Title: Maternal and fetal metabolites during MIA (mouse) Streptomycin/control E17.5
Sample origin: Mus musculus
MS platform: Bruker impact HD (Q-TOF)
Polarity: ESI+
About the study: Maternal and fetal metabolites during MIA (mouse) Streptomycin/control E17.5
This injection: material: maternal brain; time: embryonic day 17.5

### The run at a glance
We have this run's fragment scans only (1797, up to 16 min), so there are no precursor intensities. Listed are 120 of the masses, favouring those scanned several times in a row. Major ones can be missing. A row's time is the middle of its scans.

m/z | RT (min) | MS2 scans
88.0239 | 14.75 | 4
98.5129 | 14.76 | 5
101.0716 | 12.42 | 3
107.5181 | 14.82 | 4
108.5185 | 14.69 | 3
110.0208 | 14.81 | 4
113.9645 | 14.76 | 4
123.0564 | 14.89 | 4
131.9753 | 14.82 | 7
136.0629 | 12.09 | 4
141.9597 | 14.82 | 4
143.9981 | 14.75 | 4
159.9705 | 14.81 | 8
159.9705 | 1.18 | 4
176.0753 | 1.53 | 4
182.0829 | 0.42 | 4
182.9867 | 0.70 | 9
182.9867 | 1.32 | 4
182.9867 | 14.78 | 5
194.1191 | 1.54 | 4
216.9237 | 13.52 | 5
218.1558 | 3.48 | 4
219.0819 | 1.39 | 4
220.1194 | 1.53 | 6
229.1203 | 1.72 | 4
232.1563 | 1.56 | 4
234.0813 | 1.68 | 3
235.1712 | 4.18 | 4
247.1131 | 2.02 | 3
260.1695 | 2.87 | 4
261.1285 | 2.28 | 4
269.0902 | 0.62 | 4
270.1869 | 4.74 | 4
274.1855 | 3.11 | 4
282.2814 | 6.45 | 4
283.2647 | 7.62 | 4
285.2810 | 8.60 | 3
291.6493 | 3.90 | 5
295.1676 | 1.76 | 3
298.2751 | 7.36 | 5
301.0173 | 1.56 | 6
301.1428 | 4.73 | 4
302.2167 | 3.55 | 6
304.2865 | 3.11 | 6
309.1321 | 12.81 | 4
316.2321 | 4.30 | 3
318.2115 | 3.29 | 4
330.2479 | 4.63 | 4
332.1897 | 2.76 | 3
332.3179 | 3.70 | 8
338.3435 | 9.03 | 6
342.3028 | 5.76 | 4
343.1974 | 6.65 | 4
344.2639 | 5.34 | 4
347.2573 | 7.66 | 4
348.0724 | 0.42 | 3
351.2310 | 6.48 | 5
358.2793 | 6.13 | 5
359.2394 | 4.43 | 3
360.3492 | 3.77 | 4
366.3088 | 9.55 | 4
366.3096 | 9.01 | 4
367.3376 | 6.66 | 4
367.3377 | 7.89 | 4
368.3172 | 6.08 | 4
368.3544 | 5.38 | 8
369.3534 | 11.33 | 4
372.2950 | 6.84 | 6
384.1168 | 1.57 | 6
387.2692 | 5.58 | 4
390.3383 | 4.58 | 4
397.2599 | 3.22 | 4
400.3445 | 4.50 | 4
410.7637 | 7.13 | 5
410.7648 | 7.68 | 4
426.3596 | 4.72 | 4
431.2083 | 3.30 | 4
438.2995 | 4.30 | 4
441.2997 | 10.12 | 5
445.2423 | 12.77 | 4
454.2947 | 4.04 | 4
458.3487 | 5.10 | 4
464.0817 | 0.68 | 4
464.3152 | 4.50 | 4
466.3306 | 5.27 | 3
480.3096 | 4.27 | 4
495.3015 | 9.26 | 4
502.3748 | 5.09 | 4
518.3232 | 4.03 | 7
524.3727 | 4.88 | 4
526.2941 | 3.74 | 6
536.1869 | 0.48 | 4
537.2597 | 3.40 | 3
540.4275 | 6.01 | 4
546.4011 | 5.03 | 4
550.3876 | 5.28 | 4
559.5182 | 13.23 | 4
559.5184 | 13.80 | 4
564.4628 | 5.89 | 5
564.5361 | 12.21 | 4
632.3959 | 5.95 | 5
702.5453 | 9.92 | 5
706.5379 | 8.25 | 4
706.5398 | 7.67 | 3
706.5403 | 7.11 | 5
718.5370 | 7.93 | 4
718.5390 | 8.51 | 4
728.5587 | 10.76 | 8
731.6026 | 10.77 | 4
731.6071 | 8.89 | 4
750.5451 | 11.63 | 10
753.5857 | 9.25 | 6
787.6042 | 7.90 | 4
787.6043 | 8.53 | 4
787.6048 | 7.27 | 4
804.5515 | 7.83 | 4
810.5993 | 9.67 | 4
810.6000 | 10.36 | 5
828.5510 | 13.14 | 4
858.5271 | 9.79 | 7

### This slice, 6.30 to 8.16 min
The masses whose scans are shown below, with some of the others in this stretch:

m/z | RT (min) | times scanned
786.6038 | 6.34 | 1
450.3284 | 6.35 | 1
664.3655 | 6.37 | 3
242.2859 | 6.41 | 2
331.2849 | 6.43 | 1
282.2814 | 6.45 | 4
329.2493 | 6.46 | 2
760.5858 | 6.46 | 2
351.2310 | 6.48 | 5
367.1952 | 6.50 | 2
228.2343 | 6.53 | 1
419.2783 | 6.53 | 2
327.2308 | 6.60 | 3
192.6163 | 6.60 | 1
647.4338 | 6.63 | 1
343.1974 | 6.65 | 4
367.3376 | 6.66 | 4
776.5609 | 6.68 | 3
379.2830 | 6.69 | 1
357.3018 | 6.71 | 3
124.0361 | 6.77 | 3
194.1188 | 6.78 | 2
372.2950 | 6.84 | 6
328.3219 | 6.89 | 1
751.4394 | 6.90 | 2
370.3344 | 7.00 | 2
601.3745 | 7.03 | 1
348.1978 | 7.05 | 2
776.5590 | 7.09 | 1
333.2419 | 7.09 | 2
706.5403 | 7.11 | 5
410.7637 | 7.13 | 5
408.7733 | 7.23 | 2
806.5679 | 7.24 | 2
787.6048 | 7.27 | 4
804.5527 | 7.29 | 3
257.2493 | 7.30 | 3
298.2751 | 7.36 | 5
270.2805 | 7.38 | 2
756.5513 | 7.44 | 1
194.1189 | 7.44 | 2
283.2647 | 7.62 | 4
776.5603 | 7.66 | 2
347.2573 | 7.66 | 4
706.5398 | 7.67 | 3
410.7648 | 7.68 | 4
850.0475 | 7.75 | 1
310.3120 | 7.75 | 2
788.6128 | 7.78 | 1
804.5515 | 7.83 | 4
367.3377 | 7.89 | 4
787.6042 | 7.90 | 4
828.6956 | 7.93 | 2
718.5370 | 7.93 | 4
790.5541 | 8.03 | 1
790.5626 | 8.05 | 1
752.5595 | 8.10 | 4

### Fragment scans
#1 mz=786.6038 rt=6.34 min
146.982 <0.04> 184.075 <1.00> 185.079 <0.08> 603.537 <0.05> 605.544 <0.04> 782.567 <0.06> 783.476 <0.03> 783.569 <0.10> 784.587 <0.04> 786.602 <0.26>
Best ion formula, uncertain: C44H85NO8P+.
Assigned peaks: 184.075 = C5H15NO4P+; 603.537 = C39H71O4+ loss of C5H14NO4P; 786.602 = C44H85NO8P+ (precursor)

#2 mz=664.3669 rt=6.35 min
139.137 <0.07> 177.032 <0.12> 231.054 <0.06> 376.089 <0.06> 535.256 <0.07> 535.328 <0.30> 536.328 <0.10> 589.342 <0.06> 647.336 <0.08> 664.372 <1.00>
Mass differences fit C5H7NO3 to 535.328.

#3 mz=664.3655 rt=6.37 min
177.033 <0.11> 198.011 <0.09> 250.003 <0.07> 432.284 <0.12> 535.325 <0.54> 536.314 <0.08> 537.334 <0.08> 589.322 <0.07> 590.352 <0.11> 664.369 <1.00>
Mass differences fit C5H7NO3 to 535.325.

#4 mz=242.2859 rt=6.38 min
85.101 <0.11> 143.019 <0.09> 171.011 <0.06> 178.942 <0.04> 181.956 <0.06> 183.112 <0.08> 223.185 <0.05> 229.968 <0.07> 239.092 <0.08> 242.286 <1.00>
Best ion formula, uncertain: C16H36N+.

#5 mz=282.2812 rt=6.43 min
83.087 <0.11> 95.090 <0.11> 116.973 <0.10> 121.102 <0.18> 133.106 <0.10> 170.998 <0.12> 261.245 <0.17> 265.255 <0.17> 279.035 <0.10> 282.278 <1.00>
Ranked ion formulas (unconfirmed): C18H36NO+ 0.48. Mass differences fit NH3 to 265.255. Low-mass fragments fit 83.087 C6H11+.

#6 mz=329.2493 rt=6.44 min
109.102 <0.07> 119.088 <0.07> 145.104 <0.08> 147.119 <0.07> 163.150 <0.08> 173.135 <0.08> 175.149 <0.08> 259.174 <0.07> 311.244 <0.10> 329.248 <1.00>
Composition C22H33O2+; not identified further.

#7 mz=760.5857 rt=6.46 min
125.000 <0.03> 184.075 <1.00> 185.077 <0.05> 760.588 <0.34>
Ion C42H83NO8P+, likely [M+H]+ of C42H82NO8P; structure open. Class: Glycerophospholipids.
Assigned peaks: 184.075 = C5H15NO4P+; 760.588 = C42H83NO8P+ (precursor)

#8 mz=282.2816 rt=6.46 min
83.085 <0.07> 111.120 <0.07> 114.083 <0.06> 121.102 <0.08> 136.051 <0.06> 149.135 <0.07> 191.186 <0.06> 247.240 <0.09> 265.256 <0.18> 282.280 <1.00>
Best ion formula, uncertain: C18H36NO+.

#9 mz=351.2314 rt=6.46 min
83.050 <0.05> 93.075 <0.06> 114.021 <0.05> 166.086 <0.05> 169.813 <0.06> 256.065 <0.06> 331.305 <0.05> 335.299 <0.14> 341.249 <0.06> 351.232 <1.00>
Composition C22H32NaO2+; not identified further. This ion alone may not settle the call.

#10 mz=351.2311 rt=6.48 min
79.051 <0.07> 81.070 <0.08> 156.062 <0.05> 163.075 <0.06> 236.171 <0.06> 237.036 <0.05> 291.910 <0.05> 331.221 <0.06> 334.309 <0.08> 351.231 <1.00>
Composition C22H32NaO2+; not identified further. This ion alone may not settle the call.

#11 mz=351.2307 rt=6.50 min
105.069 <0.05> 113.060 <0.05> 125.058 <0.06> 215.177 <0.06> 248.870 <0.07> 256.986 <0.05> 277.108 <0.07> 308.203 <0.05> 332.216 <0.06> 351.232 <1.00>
Composition C22H32NaO2+; not identified further. This ion alone may not settle the call.

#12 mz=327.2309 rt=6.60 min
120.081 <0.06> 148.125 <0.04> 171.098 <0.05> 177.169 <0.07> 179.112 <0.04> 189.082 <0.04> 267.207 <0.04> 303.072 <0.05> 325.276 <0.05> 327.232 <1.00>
Low-mass fragments fit 120.081 C8H10N+. Possible markers: 120.081 (phenylalanine immonium).

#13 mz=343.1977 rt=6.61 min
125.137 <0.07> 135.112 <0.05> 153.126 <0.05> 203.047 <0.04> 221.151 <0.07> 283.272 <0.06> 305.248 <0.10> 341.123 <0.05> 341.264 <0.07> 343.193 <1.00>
Unassigned.

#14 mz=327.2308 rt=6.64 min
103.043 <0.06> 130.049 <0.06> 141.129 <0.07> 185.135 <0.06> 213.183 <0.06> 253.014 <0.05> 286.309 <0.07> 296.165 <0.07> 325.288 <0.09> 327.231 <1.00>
Composition C20H32NaO2+; not identified further. This ion alone may not settle the call.

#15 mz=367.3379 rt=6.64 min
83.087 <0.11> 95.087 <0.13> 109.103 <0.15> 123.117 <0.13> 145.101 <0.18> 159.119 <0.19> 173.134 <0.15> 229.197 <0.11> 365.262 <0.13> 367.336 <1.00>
Low-mass fragments fit 173.134 C13H17+, 159.119 C12H15+, 145.101 C11H13+, 123.117 C9H15+, 95.087 C7H11+, 83.087 C6H11+.

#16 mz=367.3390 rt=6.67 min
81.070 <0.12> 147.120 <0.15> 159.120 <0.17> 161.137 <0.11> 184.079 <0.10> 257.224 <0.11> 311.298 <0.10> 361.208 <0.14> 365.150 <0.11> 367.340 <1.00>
Best ion formula, uncertain: C27H43+. This scan alone may not settle the call.

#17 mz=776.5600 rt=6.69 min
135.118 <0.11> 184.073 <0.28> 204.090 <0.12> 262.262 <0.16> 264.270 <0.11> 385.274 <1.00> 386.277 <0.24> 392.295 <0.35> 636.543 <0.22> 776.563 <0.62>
Composition C45H79NO7P+; not identified further. Class: Glycerophospholipids.
Assigned peaks: 135.118 = C10H15+; 264.270 = C18H34N+; 776.563 = C45H79NO7P+ (precursor)

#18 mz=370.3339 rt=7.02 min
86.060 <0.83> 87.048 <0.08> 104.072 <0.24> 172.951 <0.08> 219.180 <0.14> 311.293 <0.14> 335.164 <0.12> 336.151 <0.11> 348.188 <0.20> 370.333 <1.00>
Composition C22H44NO3+; not identified further.
Assigned peaks: 86.060 = C4H8NO+; 104.072 = C4H10NO2+; 370.333 = C22H44NO3+ (precursor)

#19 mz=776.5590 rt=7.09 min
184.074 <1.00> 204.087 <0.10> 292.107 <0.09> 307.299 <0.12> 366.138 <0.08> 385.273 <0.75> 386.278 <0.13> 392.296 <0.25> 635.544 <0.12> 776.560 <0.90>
Composition C45H79NO7P+; not identified further. Class: Glycerophospholipids.
Assigned peaks: 184.074 = C5H15NO4P+; 307.299 = C21H39O+; 635.544 = C43H71O3+ loss of C2H8NO4P; 776.560 = C45H79NO7P+ (precursor)

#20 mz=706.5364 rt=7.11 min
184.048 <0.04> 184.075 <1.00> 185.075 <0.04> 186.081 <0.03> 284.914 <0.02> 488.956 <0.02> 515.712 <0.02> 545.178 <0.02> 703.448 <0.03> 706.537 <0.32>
PC 30:0, C38H76NO8P, [M+H]+; phosphatidylcholine by its class-specific fragments.

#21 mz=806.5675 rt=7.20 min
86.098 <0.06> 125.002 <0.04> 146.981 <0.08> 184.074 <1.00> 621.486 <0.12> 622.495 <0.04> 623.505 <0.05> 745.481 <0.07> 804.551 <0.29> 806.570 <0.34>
Ion C46H81NO8P+, likely [M+H]+ of C46H80NO8P; structure open. Class: Glycerophospholipids.
Assigned peaks: 86.098 = C5H12N+; 184.074 = C5H15NO4P+; 621.486 = C34H70O7P+ loss of C12H11NO; 806.570 = C46H81NO8P+ (precursor)

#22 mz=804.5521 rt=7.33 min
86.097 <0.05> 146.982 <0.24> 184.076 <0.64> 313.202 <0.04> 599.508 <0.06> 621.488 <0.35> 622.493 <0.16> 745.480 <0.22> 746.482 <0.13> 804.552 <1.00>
Composition C44H80NNaO8P+; not identified further. Class: Glycerophospholipids.
Assigned peaks: 86.097 = C5H12N+; 146.982 = C2H5NaO4P+; 599.508 = C39H67O4+; 745.480 = C41H71NaO8P+ loss of C3H9N; 746.482 = C40H70NNaO8P+ loss of C4H10; 804.552 = C44H80NNaO8P+ (precursor)

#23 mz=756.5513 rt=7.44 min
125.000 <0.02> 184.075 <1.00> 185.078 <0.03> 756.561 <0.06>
Ion C42H79NO8P+, likely [M+H]+ of C42H78NO8P; structure open. Class: Glycerophospholipids.
Assigned peaks: 184.075 = C5H15NO4P+; 756.561 = C42H79NO8P+ (precursor)

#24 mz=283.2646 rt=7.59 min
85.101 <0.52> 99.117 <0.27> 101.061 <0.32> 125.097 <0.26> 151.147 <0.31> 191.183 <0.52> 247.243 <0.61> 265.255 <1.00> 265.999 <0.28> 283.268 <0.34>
Composition C18H35O2+; not identified further.

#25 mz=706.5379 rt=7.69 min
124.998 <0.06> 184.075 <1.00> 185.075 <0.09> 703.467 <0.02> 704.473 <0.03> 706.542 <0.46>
[M+H]+ of PC 30:0, C38H76NO8P (rule-based lipid annotation).
Assigned peaks: 184.075 = C5H15NO4P+; 706.542 = C38H77NO8P+ (precursor)

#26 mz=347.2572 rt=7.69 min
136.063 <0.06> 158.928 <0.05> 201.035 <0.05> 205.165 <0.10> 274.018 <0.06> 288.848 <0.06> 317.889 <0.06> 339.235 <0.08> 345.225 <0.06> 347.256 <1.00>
Best ion formula, uncertain: C20H36NaO3+. This ion alone may not settle the call.

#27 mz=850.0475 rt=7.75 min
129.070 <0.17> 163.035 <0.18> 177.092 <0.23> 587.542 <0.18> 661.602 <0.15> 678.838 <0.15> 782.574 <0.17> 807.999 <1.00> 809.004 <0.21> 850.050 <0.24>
Mass differences fit C3H6 to 807.999.

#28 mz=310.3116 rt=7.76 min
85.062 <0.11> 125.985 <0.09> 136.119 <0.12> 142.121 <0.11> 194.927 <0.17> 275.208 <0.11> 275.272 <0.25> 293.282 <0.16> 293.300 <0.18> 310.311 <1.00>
Best ion formula, uncertain: C20H40NO+.

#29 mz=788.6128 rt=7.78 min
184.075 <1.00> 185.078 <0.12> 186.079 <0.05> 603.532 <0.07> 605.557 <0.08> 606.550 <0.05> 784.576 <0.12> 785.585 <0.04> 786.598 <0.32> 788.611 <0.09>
Ion C44H87NO8P+, likely [M+H]+ of C44H86NO8P; structure open. Class: Glycerophospholipids.
Assigned peaks: 184.075 = C5H15NO4P+; 606.550 = C38H72NO4+ loss of C6H15O4P

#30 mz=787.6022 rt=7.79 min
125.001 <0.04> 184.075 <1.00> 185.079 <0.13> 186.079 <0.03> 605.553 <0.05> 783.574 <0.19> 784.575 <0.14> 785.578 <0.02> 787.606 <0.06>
Best ion formula, uncertain: C44H85NO8P+. What was isolated is the M+1 isotope of that ion.

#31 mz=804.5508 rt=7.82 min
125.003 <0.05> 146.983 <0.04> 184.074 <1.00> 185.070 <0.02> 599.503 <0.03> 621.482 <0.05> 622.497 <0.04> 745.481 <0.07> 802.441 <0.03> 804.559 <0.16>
Lipid PC 38:7 (C46H78NO8P, [M+H]+); chains and positions are not fixed.
Assigned peaks: 184.074 = C5H15NO4P+; 745.481 = C43H70O8P+ loss of C3H9N; 804.559 = C46H79NO8P+ (precursor)

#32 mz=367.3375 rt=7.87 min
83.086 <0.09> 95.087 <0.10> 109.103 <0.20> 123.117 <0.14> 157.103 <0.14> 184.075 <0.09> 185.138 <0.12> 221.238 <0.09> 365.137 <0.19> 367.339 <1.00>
Low-mass fragments fit 123.117 C9H15+, 83.086 C6H11+.

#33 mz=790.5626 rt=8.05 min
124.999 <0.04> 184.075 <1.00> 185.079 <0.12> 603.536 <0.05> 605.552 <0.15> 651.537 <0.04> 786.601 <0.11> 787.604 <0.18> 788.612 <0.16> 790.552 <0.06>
Ion C42H81NO10P+, likely [M+H]+ of C42H80NO10P; structure open. Class: Glycerophospholipids.
Assigned peaks: 124.999 = C2H6O4P+; 184.075 = C5H15NO4P+; 603.536 = C39H71O4+ loss of C3H10NO6P; 605.552 = C39H73O4+ loss of C3H8NO6P; 651.537 = C36H76O7P+ loss of C6H5NO3

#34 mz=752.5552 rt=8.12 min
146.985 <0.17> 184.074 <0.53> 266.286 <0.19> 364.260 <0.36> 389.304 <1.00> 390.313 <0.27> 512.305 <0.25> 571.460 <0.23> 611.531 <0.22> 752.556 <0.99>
No confident match or formula.

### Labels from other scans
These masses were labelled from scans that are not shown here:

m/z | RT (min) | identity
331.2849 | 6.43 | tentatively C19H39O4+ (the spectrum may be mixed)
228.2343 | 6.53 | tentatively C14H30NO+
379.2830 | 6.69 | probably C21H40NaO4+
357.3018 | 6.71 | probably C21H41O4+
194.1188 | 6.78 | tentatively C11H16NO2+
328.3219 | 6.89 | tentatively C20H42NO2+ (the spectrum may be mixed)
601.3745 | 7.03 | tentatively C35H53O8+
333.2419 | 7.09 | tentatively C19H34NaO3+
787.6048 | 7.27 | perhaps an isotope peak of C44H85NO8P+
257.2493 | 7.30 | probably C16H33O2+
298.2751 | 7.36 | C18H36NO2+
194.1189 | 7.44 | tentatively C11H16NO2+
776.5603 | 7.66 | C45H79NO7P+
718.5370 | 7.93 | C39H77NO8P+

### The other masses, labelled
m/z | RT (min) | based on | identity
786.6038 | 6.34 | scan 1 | tentatively C44H85NO8P+
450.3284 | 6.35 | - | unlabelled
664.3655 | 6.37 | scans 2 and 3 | unlabelled
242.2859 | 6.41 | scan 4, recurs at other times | tentatively C16H36N+ (perhaps background, or a peak's tail)
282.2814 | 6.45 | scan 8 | tentatively C18H36NO+
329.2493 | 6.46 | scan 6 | probably C22H33O2+
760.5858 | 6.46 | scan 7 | probably C42H82NO8P [M+H]+
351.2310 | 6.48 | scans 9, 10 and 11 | probably C22H32NaO2+
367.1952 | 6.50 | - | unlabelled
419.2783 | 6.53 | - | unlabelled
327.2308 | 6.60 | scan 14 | probably C20H32NaO2+
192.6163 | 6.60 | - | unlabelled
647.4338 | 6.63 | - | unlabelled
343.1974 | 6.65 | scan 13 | unlabelled
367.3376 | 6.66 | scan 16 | tentatively C27H43+
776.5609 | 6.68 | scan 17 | C45H79NO7P+
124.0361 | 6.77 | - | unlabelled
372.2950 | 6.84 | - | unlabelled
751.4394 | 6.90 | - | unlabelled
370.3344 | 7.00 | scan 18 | C22H44NO3+
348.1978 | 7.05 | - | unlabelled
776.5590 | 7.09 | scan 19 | C45H79NO7P+
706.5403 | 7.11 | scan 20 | PC 30:0, C38H76NO8P [M+H]+
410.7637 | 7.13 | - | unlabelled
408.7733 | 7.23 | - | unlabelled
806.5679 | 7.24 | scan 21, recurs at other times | probably C46H80NO8P [M+H]+ (perhaps background, or a peak's tail)
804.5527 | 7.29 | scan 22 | C44H80NNaO8P+
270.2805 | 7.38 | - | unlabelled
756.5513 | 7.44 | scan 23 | probably C42H78NO8P [M+H]+
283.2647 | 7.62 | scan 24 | probably C18H35O2+
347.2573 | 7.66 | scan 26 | tentatively C20H36NaO3+
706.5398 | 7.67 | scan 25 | PC 30:0, C38H76NO8P [M+H]+
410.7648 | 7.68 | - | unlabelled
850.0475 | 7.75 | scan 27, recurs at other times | unlabelled (perhaps background, or a peak's tail)
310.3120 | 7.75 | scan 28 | tentatively C20H40NO+
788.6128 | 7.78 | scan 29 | probably C44H86NO8P [M+H]+
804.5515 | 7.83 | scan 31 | PC 38:7, C46H78NO8P [M+H]+
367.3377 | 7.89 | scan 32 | unlabelled
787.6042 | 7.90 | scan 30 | perhaps an isotope peak of C44H85NO8P+
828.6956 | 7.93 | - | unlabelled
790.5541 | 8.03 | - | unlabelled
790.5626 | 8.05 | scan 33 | probably C42H80NO10P [M+H]+
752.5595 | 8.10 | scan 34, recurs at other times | unlabelled (perhaps background, or a peak's tail)